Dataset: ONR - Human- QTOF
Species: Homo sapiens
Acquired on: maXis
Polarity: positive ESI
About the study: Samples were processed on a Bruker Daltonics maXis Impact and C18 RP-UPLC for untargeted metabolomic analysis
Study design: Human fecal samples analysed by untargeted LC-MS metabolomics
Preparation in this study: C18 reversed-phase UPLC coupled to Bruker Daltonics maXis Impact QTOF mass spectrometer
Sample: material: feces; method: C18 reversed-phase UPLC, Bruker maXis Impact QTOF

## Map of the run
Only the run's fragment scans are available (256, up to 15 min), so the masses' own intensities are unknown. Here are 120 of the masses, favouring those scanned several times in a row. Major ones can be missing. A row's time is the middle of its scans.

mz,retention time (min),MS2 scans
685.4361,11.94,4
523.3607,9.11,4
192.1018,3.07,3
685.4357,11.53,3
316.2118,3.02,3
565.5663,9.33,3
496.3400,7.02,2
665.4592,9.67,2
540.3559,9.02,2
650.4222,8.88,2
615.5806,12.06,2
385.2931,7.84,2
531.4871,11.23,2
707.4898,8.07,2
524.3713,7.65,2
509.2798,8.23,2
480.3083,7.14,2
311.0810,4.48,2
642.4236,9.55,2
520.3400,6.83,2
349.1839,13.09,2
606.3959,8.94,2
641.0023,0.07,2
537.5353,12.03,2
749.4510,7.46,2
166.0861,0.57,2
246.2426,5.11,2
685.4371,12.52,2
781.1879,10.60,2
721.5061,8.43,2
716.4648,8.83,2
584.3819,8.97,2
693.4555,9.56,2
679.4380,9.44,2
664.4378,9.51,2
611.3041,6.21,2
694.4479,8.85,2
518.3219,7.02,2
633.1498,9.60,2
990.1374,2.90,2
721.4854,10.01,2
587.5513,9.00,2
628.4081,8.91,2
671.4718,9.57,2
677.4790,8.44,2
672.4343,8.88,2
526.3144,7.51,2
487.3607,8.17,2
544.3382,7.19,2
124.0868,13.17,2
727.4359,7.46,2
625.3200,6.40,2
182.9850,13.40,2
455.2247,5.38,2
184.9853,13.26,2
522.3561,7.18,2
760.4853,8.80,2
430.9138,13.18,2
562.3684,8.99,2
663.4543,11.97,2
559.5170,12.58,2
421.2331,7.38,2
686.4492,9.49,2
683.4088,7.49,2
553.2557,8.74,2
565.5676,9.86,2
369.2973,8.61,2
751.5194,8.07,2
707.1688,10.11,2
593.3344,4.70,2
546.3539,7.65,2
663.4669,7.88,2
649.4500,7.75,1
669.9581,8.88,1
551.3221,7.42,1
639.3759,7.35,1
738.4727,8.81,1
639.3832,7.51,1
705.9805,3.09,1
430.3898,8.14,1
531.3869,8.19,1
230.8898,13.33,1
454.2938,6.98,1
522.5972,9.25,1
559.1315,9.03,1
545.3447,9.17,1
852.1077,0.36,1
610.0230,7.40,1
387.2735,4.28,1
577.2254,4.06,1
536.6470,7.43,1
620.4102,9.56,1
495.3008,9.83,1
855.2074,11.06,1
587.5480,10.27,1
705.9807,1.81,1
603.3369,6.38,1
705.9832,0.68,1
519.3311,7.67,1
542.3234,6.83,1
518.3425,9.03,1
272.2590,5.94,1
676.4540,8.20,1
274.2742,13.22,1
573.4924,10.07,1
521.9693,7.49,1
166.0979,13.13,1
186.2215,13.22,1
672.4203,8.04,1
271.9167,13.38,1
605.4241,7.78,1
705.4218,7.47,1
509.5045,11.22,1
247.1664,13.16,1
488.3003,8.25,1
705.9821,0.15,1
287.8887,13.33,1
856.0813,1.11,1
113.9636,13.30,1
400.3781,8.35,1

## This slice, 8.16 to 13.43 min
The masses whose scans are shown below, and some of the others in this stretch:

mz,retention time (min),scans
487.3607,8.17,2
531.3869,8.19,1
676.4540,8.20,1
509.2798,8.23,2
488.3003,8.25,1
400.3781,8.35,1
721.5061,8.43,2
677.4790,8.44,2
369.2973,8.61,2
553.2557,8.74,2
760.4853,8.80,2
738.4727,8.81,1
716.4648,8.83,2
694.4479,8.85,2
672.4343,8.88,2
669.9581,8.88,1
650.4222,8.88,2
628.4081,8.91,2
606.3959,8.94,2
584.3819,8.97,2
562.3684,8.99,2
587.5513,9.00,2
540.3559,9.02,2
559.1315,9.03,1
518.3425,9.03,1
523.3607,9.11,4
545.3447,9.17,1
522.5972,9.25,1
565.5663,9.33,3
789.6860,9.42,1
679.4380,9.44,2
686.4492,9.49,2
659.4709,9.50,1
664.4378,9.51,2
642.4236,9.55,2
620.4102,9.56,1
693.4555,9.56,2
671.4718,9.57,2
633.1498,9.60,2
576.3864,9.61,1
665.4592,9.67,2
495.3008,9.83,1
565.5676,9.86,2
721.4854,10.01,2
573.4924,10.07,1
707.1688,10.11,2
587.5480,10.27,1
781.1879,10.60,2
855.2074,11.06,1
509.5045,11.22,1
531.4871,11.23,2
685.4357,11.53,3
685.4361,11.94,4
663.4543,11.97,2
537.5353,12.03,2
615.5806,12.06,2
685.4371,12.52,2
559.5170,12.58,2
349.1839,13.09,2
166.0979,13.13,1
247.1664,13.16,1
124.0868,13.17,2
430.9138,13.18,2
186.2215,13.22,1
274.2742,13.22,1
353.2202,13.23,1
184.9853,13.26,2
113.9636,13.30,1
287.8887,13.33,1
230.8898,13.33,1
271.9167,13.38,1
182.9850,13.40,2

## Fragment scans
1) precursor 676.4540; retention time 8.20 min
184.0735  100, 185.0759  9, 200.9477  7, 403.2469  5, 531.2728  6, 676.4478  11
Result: Ion formula probably C35H67NO9P+.
Annotated peaks:
- 676.4478: precursor
- 184.0735: C5H15NO4P+

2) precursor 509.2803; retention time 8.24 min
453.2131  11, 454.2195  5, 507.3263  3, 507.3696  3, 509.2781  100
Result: The ion is C29H43NaO4P+. This ion alone may not settle the call.

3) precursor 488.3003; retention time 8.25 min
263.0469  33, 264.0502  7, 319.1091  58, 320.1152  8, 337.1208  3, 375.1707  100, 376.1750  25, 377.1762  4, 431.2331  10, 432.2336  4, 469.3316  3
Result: Ion formula probably C29H44O4P+. The selected precursor is its M+1 isotope peak.

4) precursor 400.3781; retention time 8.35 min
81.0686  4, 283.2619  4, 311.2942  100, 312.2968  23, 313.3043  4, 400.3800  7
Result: Tentatively 2-hydroxyethyl-dimethyl-(2-octadecanoyloxyethyl)azanium, CCCCCCCCCCCCCCCCCC(=O)OCC[N+](C)(C)CCO or a related isomer (C24H50NO3, [M]+).
Annotated peaks:
- 400.3800: precursor
- 311.2942: C20H39O2+ (loss of C4H11NO)

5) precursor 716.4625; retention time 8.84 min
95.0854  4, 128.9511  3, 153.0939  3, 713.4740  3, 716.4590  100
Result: Ion formula probably C34H70NO12S+. A better scan would help confirm this.

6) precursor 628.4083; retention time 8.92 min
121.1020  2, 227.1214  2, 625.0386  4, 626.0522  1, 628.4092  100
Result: Ion formula probably C30H62NO10S+. A better scan would help confirm this.

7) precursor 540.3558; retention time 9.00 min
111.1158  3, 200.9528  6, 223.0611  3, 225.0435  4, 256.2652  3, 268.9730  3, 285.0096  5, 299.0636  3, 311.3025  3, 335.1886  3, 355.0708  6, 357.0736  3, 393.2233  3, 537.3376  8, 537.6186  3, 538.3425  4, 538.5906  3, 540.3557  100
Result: Ion formula probably C26H54NO8S+. A better scan would help confirm this.

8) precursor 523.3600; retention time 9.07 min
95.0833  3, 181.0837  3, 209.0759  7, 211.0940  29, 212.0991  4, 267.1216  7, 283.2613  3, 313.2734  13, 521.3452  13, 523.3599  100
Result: Ion formula probably C28H52NaO7+.
Annotated peaks:
- 523.3599: precursor
- 313.2734: C19H37O3+
- 267.1216: C14H19O5+
- 211.0940: C9H16NaO4+
- 181.0837: C8H14NaO3+

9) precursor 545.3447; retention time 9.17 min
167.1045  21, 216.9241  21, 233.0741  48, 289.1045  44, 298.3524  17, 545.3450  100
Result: Ion formula probably C30H50NaO7+.

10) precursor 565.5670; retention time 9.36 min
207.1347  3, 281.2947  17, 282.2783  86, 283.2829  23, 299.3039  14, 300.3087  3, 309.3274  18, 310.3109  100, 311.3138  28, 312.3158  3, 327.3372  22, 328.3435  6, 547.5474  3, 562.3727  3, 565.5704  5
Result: [M+H]+ of C36H72N2O2; probably N-[2-(hexadecanoylamino)ethyl]octadecanamide, CCCCCCCCCCCCCCCCCC(=O)NCCNC(=O)CCCCCCCCCCCCCCC or a near isomer.
Annotated peaks:
- 565.5704: precursor
- 327.3372: C20H43N2O+
- 310.3109: C20H40NO+
- 309.3274: C20H41N2+
- 282.2783: C18H36NO+
- 281.2947: C18H37N2+

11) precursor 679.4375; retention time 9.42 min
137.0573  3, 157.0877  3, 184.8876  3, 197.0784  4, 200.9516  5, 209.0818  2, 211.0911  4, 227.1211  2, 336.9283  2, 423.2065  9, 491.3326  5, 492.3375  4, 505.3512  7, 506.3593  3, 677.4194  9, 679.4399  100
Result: The ion is C36H64NaO10+. A better scan would help confirm this.

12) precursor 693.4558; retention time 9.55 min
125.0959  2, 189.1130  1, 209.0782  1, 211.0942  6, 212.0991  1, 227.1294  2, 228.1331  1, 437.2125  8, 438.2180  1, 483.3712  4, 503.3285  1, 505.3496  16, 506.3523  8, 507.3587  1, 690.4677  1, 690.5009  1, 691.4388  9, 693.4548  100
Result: Ion formula probably C37H66NaO10+.
Annotated peaks:
- 693.4548: precursor
- 437.2125: C21H34NaO8+
- 211.0942: C9H16NaO4+
- 209.0782: C9H14NaO4+
- 125.0959: C8H13O+

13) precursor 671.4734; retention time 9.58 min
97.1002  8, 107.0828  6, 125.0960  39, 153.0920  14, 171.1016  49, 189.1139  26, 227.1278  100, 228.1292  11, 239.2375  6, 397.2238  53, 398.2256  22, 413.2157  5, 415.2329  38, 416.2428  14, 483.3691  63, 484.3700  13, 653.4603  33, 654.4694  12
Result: Ion formula probably C37H67O10+.
Annotated peaks:
- 654.4694: C37H66O9+•
- 653.4603: C37H65O9+ (loss of H2O)
- 483.3691: C28H51O6+
- 415.2329: C21H35O8+
- 413.2157: C21H33O8+
- 239.2375: C16H31O+
- 227.1278: C12H19O4+
- 171.1016: C9H15O3+
- 125.0960: C8H13O+
- 97.1002: C7H13+

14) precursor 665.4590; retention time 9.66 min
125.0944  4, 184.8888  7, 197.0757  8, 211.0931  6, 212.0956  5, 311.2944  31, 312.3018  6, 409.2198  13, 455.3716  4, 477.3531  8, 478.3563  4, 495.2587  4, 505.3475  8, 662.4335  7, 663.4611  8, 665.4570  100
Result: Ion formula probably C36H66NaO9+. This spectrum alone may not be enough to confirm it.
Annotated peaks:
- 665.4570: precursor
- 505.3475: C28H50NaO6+
- 477.3531: C27H50NaO5+
- 409.2198: C20H34NaO7+
- 311.2944: C20H39O2+
- 211.0931: C9H16NaO4+
- 125.0944: C6H14NaO+

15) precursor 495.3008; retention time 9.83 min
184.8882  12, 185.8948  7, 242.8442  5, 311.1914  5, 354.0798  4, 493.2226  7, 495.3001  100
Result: The ion is C29H45NaO3P+. This ion alone may not settle the call.

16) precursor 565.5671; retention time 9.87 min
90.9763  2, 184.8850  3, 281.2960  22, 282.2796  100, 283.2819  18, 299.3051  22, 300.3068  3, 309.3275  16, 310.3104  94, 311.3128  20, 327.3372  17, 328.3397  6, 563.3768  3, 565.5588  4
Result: [M+H]+ of C36H72N2O2; probably N-[2-(hexadecanoylamino)ethyl]octadecanamide, CCCCCCCCCCCCCCCCCC(=O)NCCNC(=O)CCCCCCCCCCCCCCC or a near isomer. Class: Fatty Acyls.
Annotated peaks:
- 327.3372: C20H43N2O+
- 310.3104: C20H40NO+
- 299.3051: C18H39N2O+
- 282.2796: C18H36NO+
- 281.2960: C18H37N2+

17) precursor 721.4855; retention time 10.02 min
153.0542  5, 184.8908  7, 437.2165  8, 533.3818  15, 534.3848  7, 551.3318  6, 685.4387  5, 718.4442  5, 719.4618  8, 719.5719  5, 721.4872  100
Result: Ion formula probably C39H70NaO10+. A better scan would help confirm this.

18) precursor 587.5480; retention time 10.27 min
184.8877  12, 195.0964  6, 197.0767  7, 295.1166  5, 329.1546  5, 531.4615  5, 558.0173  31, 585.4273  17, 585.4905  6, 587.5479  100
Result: The ion is C36H72N2NaO2+. This ion alone may not settle the call.

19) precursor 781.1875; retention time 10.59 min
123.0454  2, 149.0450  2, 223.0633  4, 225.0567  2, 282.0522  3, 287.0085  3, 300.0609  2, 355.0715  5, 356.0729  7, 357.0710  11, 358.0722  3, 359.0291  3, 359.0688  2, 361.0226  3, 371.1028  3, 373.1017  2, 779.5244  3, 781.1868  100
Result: Reads as siloxane background ion.

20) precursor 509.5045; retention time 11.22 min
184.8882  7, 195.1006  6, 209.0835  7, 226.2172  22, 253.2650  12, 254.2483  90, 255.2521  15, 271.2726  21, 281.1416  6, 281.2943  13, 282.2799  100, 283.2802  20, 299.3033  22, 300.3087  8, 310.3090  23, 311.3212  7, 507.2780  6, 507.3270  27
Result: Tentatively N-[2-(tetradecanoylamino)ethyl]hexadecanamide, CCCCCCCCCCCCCCCC(=O)NCCNC(=O)CCCCCCCCCCCCC or a related isomer (C32H64N2O2, [M+H]+). A better scan would help confirm this.
Annotated peaks:
- 310.3090: C20H40NO+
- 282.2799: C18H36NO+
- 281.2943: C18H37N2+
- 254.2483: C16H32NO+
- 226.2172: C14H28NO+

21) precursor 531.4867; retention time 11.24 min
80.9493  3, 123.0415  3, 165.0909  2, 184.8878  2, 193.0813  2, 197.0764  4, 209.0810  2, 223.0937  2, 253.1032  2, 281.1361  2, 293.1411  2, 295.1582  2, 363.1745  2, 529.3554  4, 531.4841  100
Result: Comes out with scan 20, and together they fit one molecule, C32H64N2O2, as [M+H]+ there and [M+Na]+ here. So this ion is probably C32H64N2NaO2+.

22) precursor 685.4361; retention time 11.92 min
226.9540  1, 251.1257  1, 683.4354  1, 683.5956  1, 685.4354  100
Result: The ion is C42H63NaO4P+. This ion alone may not settle the call.

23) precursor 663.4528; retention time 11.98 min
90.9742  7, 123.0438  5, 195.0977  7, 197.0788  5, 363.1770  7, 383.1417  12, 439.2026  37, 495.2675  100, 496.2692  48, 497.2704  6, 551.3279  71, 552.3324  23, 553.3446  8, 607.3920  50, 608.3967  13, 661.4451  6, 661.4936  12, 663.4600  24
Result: Likely Tris(2,4-di-tert-butylphenyl)phosphate, CC(C)(C)c1ccc(OP(=O)(Oc2ccc(C(C)(C)C)cc2C(C)(C)C)Oc2ccc(C(C)(C)C)cc2C(C)(C)C)c(C(C)(C)C)c1 (C42H63O4P, [M+H]+).
Annotated peaks:
- 663.4600: precursor
- 607.3920: C38H56O4P+ (loss of C4H8)
- 553.3446: C34H50O4P+
- 551.3279: C34H48O4P+
- 495.2675: C30H40O4P+
- 439.2026: C26H32O4P+
- 383.1417: C22H24O4P+
Chance of each structure for C42H63O4P [M+H]+:
- Tris(2,4-di-tert-butylphenyl)phosphate, CC(C)(C)c1ccc(OP(=O)(Oc2ccc(C(C)(C)C)cc2C(C)(C)C)Oc2ccc(C(C)(C)C)cc2C(C)(C)C)c(C(C)(C)C)c1 (0.82)
- other (0.18)

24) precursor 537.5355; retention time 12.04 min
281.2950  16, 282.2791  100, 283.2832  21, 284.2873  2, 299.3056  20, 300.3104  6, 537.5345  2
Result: Tentatively N-[2-(hexadecanoylamino)ethyl]hexadecanamide, CCCCCCCCCCCCCCCC(=O)NCCNC(=O)CCCCCCCCCCCCCCC or a related isomer (C34H68N2O2, [M+H]+).
Annotated peaks:
- 537.5345: precursor
- 299.3056: C18H39N2O+
- 282.2791: C18H36NO+
- 281.2950: C18H37N2+

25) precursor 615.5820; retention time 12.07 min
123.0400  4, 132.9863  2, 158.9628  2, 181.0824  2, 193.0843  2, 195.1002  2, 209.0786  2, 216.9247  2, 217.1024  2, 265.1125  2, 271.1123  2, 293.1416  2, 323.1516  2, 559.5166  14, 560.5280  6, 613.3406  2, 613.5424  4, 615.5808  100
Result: Reads as inorganic or metal-containing ion. A better scan would help confirm this.

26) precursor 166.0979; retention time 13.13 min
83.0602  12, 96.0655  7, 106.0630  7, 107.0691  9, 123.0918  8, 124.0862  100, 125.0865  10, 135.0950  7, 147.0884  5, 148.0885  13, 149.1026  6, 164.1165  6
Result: Likely formula C8H11N3O ([M+H]+, ion C8H12N3O+). A better scan would help confirm this.
Annotated peaks:
- 124.0862: C6H10N3+ (loss of C2H2O)
- 123.0918: C7H11N2+ (loss of HNCO)
- 83.0602: C4H7N2+ (loss of C4H5NO)

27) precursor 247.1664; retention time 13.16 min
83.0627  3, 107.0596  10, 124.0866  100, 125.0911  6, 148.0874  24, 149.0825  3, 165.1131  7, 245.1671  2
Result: Ion formula probably C12H19N6+.
Annotated peaks:
- 165.1131: C8H13N4+ (loss of C4H6N2)
- 148.0874: C8H10N3+ (loss of C4H9N3)
- 124.0866: C6H10N3+
- 107.0596: C6H7N2+

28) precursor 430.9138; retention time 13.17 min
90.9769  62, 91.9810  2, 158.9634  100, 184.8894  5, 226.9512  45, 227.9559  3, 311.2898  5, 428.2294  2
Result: Reads as salt cluster ion.

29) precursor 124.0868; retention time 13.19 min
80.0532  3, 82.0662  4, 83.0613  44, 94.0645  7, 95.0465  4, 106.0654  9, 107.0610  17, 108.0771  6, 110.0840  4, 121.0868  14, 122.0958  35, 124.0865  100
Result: The ion is C6H10N3+.

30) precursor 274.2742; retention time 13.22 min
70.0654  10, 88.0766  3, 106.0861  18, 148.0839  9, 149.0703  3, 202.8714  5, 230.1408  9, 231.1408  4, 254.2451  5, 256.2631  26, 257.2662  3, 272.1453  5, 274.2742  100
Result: Likely formula C16H35NO2 ([M+H]+, ion C16H36NO2+).
Annotated peaks:
- 274.2742: precursor
- 256.2631: C16H34NO+ (loss of H2O)
- 106.0861: C4H12NO2+
- 70.0654: C4H8N+
Chance of each structure:
- Lauryldiethanolamine, CCCCCCCCCCCCN(CCO)CCO as [M+H]+ (0.23)
- Palmitic acid, CCCCCCCCCCCCCCCC(=O)O as [M+NH4]+ (0.13)
- other (0.64)

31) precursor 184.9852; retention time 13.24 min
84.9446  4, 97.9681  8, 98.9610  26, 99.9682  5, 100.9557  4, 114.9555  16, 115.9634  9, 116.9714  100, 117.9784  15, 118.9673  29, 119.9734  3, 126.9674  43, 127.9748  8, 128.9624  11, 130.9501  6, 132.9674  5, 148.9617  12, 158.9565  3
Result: Reads as inorganic or metal-containing ion.

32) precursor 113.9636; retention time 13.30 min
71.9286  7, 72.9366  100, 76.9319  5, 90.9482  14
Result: Probably not a sample metabolite as such: iron adduct ion, FeC2H4NO+.

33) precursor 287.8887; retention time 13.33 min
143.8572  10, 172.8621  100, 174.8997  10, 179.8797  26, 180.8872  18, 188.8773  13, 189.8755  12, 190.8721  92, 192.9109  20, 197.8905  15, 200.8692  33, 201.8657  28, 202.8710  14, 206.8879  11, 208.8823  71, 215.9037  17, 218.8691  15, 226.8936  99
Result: Reads as inorganic or metal-containing ion.

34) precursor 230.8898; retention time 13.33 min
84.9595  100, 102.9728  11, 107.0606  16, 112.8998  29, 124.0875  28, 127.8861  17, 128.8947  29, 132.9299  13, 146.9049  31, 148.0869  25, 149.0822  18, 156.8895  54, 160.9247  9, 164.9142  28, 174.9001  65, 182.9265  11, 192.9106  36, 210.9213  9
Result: Reads as inorganic or metal-containing ion.

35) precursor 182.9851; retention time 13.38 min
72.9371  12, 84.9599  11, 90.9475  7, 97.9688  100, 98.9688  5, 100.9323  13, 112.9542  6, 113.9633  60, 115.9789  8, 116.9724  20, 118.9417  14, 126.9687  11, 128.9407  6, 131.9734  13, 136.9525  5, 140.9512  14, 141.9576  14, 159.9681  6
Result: Reads as inorganic or metal-containing ion.

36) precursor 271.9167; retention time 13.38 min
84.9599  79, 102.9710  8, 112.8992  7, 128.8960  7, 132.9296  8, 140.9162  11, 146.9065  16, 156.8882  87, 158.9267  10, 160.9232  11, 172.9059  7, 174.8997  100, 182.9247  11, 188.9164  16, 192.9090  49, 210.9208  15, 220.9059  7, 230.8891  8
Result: Reads as inorganic or metal-containing ion.

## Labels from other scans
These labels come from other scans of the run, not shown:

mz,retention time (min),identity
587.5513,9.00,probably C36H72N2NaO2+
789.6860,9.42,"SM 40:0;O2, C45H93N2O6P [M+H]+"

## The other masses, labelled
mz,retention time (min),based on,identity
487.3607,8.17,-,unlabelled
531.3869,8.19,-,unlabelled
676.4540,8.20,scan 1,tentatively C35H67NO9P+
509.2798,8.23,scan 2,probably C29H43NaO4P+
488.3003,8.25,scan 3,perhaps an isotope peak of C29H44O4P+
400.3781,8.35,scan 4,"tentatively 2-hydroxyethyl-dimethyl-(2-octadecanoyloxyethyl)azanium or an isomer, C24H50NO3 [M]+, usually a lab contaminant"
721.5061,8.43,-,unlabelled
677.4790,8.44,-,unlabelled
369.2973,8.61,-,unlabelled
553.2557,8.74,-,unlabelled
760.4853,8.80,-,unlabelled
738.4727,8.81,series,"probably an ethoxylated polymer, one of a series with steps of C2H4O"
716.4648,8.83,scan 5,tentatively C34H70NO12S+
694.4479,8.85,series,"probably an ethoxylated polymer, one of a series with steps of C2H4O"
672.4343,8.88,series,"probably an ethoxylated polymer, one of a series with steps of C2H4O"
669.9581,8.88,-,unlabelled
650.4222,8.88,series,"probably an ethoxylated polymer, one of a series with steps of C2H4O"
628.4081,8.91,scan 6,"tentatively C30H62NO10S+, in a PEG-type series, so probably a contaminant"
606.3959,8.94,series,"probably an ethoxylated polymer, one of a series with steps of C2H4O"
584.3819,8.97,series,"probably an ethoxylated polymer, one of a series with steps of C2H4O"
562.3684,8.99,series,"probably an ethoxylated polymer, one of a series with steps of C2H4O"
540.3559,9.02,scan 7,"tentatively C26H54NO8S+, in a PEG-type series, so probably a contaminant"
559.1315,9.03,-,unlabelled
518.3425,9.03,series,"probably an ethoxylated polymer, one of a series with steps of C2H4O"
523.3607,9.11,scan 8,tentatively C28H52NaO7+
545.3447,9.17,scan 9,tentatively C30H50NaO7+
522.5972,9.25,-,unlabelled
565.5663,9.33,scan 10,"likely N-[2-(hexadecanoylamino)ethyl]octadecanamide or an isomer, C36H72N2O2 [M+H]+, usually a lab contaminant"
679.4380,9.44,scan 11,probably C36H64NaO10+
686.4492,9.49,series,"probably an ethoxylated polymer, one of a series with steps of C2H4O"
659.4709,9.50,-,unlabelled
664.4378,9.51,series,"probably an ethoxylated polymer, one of a series with steps of C2H4O"
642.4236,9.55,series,"probably an ethoxylated polymer, one of a series with steps of C2H4O"
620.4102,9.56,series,"probably an ethoxylated polymer, one of a series with steps of C2H4O"
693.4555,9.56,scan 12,tentatively C37H66NaO10+
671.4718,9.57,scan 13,tentatively C37H67O10+
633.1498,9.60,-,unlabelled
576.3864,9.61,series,"probably an ethoxylated polymer, one of a series with steps of C2H4O"
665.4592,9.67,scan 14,tentatively C36H66NaO9+
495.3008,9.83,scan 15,probably C29H45NaO3P+
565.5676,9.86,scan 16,"likely N-[2-(hexadecanoylamino)ethyl]octadecanamide or an isomer, C36H72N2O2 [M+H]+, usually a lab contaminant"
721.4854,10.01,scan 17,tentatively C39H70NaO10+
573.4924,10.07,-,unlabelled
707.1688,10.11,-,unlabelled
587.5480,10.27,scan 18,probably C36H72N2NaO2+
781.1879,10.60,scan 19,probably a siloxane background ion
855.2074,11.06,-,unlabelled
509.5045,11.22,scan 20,"tentatively N-[2-(tetradecanoylamino)ethyl]hexadecanamide or an isomer, C32H64N2O2 [M+H]+, usually a lab contaminant"
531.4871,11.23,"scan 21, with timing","probably [M+Na]+ of the molecule that gives 509.5045 (C32H64N2O2), usually a lab contaminant"
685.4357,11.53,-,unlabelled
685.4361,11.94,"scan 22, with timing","probably [M+Na]+ of the molecule that gives 663.4543 (likely Tris(2,4-di-tert-butylphenyl)phosphate), usually a lab contaminant"
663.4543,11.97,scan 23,"likely Tris(2,4-di-tert-butylphenyl)phosphate, C42H63O4P [M+H]+, usually a lab contaminant"
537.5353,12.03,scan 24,"tentatively N-[2-(hexadecanoylamino)ethyl]hexadecanamide or an isomer, C34H68N2O2 [M+H]+, usually a lab contaminant"
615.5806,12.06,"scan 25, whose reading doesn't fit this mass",unlabelled
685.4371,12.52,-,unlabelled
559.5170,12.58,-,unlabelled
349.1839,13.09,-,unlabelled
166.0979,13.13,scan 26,probably C8H11N3O [M+H]+
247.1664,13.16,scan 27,tentatively C12H19N6+
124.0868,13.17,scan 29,probably C6H10N3+
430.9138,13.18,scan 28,probably a salt cluster ion
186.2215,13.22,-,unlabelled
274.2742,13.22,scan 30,probably C16H35NO2 [M+H]+
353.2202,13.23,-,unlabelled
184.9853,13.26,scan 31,probably an inorganic or metal-containing ion
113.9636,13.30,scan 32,probably an iron adduct ion
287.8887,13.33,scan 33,probably an inorganic or metal-containing ion
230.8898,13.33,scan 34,probably an inorganic or metal-containing ion
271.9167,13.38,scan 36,probably an inorganic or metal-containing ion
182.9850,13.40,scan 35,probably an inorganic or metal-containing ion

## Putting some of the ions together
- At 11.22 min, 2 masses probably come from one molecule, tentatively N-[2-(tetradecanoylamino)ethyl]hexadecanamide or an isomer (C32H64N2O2), usually a lab contaminant: 509.5045 [M+H]+ and 531.4871 [M+Na]+.
- At 11.97 min, 2 masses probably come from one molecule, likely Tris(2,4-di-tert-butylphenyl)phosphate (C42H63O4P), usually a lab contaminant: 663.4543 [M+H]+ and 685.4361 [M+Na]+.